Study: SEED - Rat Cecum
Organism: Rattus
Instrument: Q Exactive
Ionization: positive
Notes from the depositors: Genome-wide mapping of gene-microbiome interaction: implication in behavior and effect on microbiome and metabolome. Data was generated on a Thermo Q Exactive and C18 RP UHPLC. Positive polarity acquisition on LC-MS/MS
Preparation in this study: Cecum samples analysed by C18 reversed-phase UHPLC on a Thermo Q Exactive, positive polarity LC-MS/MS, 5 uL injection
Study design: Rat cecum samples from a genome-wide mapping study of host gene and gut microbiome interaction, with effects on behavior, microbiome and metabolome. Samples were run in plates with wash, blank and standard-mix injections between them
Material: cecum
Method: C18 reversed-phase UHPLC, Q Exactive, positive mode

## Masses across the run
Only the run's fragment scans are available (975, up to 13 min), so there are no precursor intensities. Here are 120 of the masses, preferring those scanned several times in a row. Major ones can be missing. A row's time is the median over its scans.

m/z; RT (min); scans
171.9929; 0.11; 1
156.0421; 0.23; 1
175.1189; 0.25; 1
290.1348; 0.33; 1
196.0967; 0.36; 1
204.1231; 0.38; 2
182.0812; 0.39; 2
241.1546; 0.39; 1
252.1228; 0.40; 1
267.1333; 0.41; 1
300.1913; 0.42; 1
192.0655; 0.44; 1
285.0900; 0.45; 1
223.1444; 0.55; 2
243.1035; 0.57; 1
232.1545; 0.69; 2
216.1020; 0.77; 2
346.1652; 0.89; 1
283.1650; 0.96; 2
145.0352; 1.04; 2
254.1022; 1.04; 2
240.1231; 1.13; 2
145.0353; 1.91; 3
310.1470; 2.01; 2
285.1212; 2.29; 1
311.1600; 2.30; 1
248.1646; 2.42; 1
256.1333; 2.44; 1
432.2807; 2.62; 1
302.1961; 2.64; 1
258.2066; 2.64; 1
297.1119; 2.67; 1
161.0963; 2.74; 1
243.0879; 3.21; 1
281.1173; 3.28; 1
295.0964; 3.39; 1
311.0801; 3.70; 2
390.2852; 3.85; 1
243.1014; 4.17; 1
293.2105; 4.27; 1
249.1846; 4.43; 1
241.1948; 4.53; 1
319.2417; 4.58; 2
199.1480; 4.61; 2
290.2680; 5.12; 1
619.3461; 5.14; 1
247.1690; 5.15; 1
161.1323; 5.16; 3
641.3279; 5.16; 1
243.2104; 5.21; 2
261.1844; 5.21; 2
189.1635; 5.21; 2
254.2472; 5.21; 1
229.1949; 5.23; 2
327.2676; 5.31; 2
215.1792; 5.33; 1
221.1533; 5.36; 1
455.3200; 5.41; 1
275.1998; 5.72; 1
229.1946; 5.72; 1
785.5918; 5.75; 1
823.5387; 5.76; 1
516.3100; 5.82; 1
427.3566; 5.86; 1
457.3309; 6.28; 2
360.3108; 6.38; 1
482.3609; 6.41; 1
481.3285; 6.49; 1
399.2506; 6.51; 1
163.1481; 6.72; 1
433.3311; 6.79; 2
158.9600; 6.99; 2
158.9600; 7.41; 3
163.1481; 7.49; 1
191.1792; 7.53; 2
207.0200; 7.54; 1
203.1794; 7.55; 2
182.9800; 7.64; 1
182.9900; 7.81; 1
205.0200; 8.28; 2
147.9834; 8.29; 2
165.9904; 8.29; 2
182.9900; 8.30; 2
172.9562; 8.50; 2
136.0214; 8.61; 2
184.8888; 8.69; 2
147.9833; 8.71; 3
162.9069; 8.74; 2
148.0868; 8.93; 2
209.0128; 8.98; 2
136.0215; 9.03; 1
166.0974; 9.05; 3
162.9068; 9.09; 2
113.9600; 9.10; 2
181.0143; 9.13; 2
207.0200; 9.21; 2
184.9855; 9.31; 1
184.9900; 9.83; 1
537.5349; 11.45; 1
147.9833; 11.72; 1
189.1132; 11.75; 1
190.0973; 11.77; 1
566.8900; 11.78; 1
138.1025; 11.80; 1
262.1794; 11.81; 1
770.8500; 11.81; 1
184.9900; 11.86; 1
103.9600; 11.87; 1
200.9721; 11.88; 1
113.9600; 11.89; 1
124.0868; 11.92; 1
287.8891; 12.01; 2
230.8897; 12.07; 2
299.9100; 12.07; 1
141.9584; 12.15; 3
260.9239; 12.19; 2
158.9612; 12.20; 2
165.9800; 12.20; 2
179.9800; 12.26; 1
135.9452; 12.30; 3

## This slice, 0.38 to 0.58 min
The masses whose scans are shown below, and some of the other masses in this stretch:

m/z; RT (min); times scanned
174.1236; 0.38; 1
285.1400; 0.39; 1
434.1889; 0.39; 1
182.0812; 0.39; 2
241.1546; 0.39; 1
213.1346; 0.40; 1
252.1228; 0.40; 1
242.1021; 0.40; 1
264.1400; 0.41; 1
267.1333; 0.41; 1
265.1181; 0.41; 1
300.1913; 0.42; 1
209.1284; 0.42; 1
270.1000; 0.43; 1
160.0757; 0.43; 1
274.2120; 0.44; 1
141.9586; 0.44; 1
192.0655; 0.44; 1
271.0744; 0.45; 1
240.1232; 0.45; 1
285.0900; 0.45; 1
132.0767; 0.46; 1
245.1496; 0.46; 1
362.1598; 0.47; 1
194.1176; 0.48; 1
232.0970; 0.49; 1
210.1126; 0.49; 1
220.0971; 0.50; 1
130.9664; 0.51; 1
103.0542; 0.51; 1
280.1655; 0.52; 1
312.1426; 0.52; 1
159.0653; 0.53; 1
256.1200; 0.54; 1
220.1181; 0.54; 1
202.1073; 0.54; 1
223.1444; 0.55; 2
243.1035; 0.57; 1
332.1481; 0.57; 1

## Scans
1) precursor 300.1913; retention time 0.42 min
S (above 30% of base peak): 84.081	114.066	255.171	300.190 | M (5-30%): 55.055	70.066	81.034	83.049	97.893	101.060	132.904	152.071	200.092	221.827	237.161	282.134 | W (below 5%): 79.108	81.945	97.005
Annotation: Neutral losses: CH3NO to 255.171. Candidate ion formulas, none certain: C14H26N3O4+, score 0.60. If right, neutral C14H25N3O4, [M+H]+. Assuming C14H26N3O4+: fragment formulas: 255.171 C13H23N2O3+, 200.092 C9H14NO4+, 152.071 C8H10NO2+, 114.066 C4H8N3O+, 101.060 C5H9O2+, 84.081 C5H10N+, 83.049 C5H7O+, 81.034 C5H5O+, 70.066 C4H8N+, 55.055 C4H7+.

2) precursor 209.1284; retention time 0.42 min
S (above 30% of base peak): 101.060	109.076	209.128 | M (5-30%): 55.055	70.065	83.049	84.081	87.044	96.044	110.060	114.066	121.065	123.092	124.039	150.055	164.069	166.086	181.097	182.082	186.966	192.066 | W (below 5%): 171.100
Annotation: Best ion formula, uncertain: C11H17N2O2+.
Fragment ions:
  m/z 55.055 C4H7+
  m/z 70.065 C4H8N+
  m/z 83.049 C5H7O+
  m/z 84.081 C5H10N+
  m/z 87.044 C4H7O2+
  m/z 96.044 C5H6NO+
  m/z 101.060 C5H9O2+
  m/z 109.076 C6H9N2+
  m/z 110.060 C6H8NO+ (loss of C5H9NO)
  m/z 121.065 C8H9O+ (loss of C3H8N2O)
  m/z 123.092 C7H11N2+ (loss of C4H6O2)
  m/z 124.039 C6H6NO2+ (loss of C5H11N)
  m/z 150.055 C8H8NO2+ (loss of C3H9N)
  m/z 166.086 C9H12NO2+ (loss of C2H5N)
  m/z 181.097 C9H13N2O2+ (loss of C2H4)
  m/z 209.128 C11H17N2O2+ precursor

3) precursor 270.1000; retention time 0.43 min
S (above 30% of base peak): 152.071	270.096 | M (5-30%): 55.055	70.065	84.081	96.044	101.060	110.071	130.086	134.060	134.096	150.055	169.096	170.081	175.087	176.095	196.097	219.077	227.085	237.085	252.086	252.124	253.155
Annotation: Candidate ion formulas, none certain: C12H17ClN3O2+, score 0.55; C9H20NO6S+, score 0.25; C11H17N3O3P+, score 0.09. If right, neutral C12H16ClN3O2, [M+H]+. Assuming C12H17ClN3O2+: assigned ions: 175.087 C10H11N2O+, 169.096 C8H13N2O2+, 152.071 C8H10NO2+, 150.055 C8H8NO2+, 134.096 C9H12N+, 134.060 C8H8NO+, 130.086 C6H12NO2+, 110.071 C5H8N3+, 101.060 C5H9O2+, 96.044 C5H6NO+, 84.081 C5H10N+, 70.065 C4H8N+, 55.055 C4H7+.

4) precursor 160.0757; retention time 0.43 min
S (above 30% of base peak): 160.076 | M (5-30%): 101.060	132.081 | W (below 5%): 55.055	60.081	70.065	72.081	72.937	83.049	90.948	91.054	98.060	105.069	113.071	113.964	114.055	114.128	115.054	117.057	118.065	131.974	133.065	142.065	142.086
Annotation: Ion C10H10NO+, likely [M+H]+ of C10H9NO; structure open.

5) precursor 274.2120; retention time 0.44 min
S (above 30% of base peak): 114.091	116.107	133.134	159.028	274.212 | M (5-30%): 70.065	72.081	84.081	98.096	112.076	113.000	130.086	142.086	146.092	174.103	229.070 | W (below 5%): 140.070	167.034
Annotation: Best ion formula, uncertain: C13H28N3O3+.
Fragment ions:
  m/z 70.065 C4H8N+
  m/z 72.081 C4H10N+
  m/z 84.081 C5H10N+
  m/z 98.096 C6H12N+
  m/z 112.076 C6H10NO+
  m/z 114.091 C6H12NO+
  m/z 116.107 C6H14NO+
  m/z 130.086 C6H12NO2+
  m/z 133.134 C6H17N2O+
  m/z 140.070 C7H10NO2+
  m/z 142.086 C7H12NO2+
  m/z 146.092 C5H12N3O2+
  m/z 274.212 C13H28N3O3+ precursor

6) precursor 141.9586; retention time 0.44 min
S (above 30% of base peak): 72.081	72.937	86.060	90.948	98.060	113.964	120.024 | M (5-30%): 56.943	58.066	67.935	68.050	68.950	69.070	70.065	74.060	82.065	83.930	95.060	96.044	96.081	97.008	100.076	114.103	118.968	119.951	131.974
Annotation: Likely iron adduct ion: FeC3H4NO2+. A better scan would help confirm this.

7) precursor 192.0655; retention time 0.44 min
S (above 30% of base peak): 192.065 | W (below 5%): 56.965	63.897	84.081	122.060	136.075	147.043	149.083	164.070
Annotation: Best ion formula, uncertain: C10H10NO3+.
Candidates for C10H9NO3 [M+H]+, with the chance of each:
  4-methyl-3-oxo-1,2-benzoxazine-4-carbaldehyde, CC1(C=O)C(=O)NOc2ccccc21 (0.11)
  6-acetyl-4H-pyrano[2,3-b]pyridin-3-one, CC(=O)c1cnc2c(c1)CC(=O)CO2 (0.09)
  4-amino-5,7-dimethyl-2-benzofuran-1,3-dione, Cc1cc(C)c2c(c1N)C(=O)OC2=O (0.05)
  something else (0.75)
Fragment ions:
  m/z 122.060 C7H8NO+ (loss of C3H2O2)
  m/z 136.075 C8H10NO+ (loss of C2O2)
  m/z 147.043 C9H7O2+ (loss of CH3NO)
  m/z 164.070 C9H10NO2+ (loss of CO)
  m/z 192.065 C10H10NO3+ precursor

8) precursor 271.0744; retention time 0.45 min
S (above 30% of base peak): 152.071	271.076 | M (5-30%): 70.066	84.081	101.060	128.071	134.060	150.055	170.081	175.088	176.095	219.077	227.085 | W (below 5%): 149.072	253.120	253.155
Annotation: Best ion formula, uncertain: C11H15N2O4S+.
Candidates for C11H14N2O4S [M+H]+, with the chance of each:
  Cc1ncc(CO)c(C2NC(C(=O)O)CS2)c1O (0.33)
  something else (0.67)
Fragment ions:
  m/z 70.066 C4H8N+
  m/z 84.081 C5H10N+
  m/z 101.060 C5H9O2+
  m/z 128.071 C6H10NO2+
  m/z 134.060 C8H8NO+
  m/z 149.072 C8H9N2O+
  m/z 150.055 C8H8NO2+
  m/z 152.071 C8H10NO2+
  m/z 170.081 C8H12NO3+
  m/z 176.095 C10H12N2O+•
  m/z 219.077 C11H11N2O3+
  m/z 227.085 C10H15N2O2S+ (loss of CO2)
  m/z 271.076 C11H15N2O4S+ precursor

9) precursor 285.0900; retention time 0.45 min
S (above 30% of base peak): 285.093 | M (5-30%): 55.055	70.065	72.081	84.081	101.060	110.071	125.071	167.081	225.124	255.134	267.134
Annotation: Fragments with one fitting formula: 167.081 C8H11N2O2+, 125.071 C6H9N2O+, 101.060 C5H9O2+, 84.081 C5H10N+, 72.081 C4H10N+, 70.065 C4H8N+, 55.055 C4H7+. Possible markers: 84.081 (lysine or pipecolate immonium), 70.065 (proline immonium).

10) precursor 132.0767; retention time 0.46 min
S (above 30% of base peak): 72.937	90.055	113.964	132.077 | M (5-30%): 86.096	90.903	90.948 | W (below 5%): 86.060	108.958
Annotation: Likely Creatine, CN(CC(=O)O)C(=N)N (C4H9N3O2, [M+H]+).

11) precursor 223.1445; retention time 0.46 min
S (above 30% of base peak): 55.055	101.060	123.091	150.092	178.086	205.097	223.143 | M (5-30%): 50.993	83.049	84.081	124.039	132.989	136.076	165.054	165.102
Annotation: Best ion formula, uncertain: C12H19N2O2+. A better scan would help confirm this.
Fragment ions:
  m/z 55.055 C4H7+
  m/z 83.049 C5H7O+
  m/z 84.081 C5H10N+
  m/z 101.060 C5H9O2+
  m/z 123.091 C7H11N2+
  m/z 124.039 C6H6NO2+ (loss of C6H13N)
  m/z 136.076 C8H10NO+ (loss of C4H9NO)
  m/z 150.092 C9H12NO+ (loss of C3H7NO)
  m/z 165.102 C9H13N2O+ (loss of C3H6O)
  m/z 178.086 C10H12NO2+ (loss of C2H7N)
  m/z 223.143 C12H19N2O2+ precursor

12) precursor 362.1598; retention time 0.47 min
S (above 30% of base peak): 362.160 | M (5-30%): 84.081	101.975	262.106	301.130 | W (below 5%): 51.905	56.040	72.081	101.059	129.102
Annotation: Candidate ion formulas, none certain: C19H24NO6+, score 0.85. Assuming C19H24NO6+: assigned ions: 262.106 C14H16NO4+, 101.059 C5H9O2+.

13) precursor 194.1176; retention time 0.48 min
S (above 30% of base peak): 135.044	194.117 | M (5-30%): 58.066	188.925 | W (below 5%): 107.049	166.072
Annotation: Tentatively (4-carboxyphenyl)methyl-trimethylazanium, C[N+](C)(C)Cc1ccc(C(=O)O)cc1 (C11H16NO2, [M]+).
Candidates for C11H16NO2 [M]+, with the chance of each:
  (4-carboxyphenyl)methyl-trimethylazanium, C[N+](C)(C)Cc1ccc(C(=O)O)cc1 (0.56)
  (3-carboxyphenyl)methyl-trimethylazanium, C[N+](C)(C)Cc1cccc(C(=O)O)c1 (0.06)
  something else (0.38)
Fragment ions:
  m/z 58.066 C3H8N+
  m/z 107.049 C7H7O+ (loss of C4H9NO)
  m/z 135.044 C8H7O2+ (loss of C3H9N)
  m/z 194.117 C11H16NO2+ precursor

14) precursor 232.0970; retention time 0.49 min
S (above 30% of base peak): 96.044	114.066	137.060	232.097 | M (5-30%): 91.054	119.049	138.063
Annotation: Best ion formula, uncertain: C13H14NO3+.
Candidates for C13H14NO3 [M]+, with the chance of each:
  Oc1ccc[n+](CCc2ccc(O)c(O)c2)c1 (in silico) (0.18)
  something else (0.82)
Fragment ions:
  m/z 91.054 C7H7+
  m/z 96.044 C5H6NO+
  m/z 119.049 C8H7O+
  m/z 137.060 C8H9O2+ (loss of C5H5NO)
  m/z 232.097 C13H14NO3+ precursor

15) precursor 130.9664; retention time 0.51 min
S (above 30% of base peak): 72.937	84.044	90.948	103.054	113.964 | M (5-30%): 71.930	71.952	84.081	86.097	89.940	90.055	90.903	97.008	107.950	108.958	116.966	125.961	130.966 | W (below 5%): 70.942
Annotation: Likely iron adduct ion: FeC2H5NO2+.

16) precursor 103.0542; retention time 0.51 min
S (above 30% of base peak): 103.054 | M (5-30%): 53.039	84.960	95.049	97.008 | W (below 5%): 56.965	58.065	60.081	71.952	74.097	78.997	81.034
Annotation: The ion is C8H7+. A better scan would help confirm this.

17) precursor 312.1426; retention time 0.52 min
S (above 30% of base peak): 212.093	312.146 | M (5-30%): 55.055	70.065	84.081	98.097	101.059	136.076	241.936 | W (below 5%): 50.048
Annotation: Fragments with one fitting formula: 136.076 C8H10NO+, 98.097 C6H12N+, 84.081 C5H10N+, 70.065 C4H8N+, 55.055 C4H7+.

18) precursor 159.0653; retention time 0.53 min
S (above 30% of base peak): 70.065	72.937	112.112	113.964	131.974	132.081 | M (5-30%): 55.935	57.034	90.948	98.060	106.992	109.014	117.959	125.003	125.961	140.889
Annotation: Likely inorganic or metal-containing ion. A better scan would help confirm this.

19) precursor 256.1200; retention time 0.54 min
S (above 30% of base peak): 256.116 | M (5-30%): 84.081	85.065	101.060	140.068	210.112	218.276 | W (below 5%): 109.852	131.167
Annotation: Fragments with one fitting formula: 101.060 C5H9O2+, 85.065 C5H9O+, 84.081 C5H10N+. Possible markers: 84.081 (lysine or pipecolate immonium).

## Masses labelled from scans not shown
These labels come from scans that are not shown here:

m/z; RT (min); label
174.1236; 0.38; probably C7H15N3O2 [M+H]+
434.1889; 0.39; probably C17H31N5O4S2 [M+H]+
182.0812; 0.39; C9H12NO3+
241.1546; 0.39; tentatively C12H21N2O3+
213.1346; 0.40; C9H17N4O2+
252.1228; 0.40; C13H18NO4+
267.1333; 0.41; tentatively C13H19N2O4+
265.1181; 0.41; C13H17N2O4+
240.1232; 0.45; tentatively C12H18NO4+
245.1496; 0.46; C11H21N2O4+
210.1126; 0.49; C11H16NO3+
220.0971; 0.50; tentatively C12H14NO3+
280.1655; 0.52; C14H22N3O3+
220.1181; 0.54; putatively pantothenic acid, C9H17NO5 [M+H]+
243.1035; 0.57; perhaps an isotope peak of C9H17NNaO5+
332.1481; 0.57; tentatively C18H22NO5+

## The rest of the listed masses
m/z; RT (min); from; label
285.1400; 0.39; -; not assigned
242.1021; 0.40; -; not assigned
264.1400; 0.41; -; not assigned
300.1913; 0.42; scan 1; not assigned
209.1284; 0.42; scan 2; tentatively C11H17N2O2+
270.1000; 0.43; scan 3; not assigned
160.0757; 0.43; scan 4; probably C10H9NO [M+H]+
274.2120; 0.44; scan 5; tentatively C13H28N3O3+
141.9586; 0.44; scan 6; probably an iron adduct ion
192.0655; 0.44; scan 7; tentatively C10H10NO3+
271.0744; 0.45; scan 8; tentatively C11H15N2O4S+
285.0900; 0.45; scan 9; not assigned
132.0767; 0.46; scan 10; likely Creatine, C4H9N3O2 [M+H]+
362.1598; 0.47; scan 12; not assigned
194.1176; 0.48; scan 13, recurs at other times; tentatively (4-carboxyphenyl)methyl-trimethylazanium, C11H16NO2 [M]+, usually a lab contaminant (perhaps background, or a peak's tail)
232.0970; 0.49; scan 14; tentatively C13H14NO3+
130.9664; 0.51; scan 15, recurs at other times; probably an iron adduct ion (perhaps background, or a peak's tail)
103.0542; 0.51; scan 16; probably C8H7+
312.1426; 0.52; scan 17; not assigned
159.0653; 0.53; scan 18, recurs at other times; probably an inorganic or metal-containing ion (perhaps background, or a peak's tail)
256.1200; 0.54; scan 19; not assigned
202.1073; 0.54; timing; probably [M+H-H2O]+ of the molecule that gives 220.1181 (putatively pantothenic acid)
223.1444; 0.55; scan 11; tentatively C12H19N2O2+

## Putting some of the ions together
- At 0.54 min, 2 masses probably come from one molecule, putatively pantothenic acid (C9H17NO5): 220.1181 [M+H]+ and 202.1073 [M+H-H2O]+.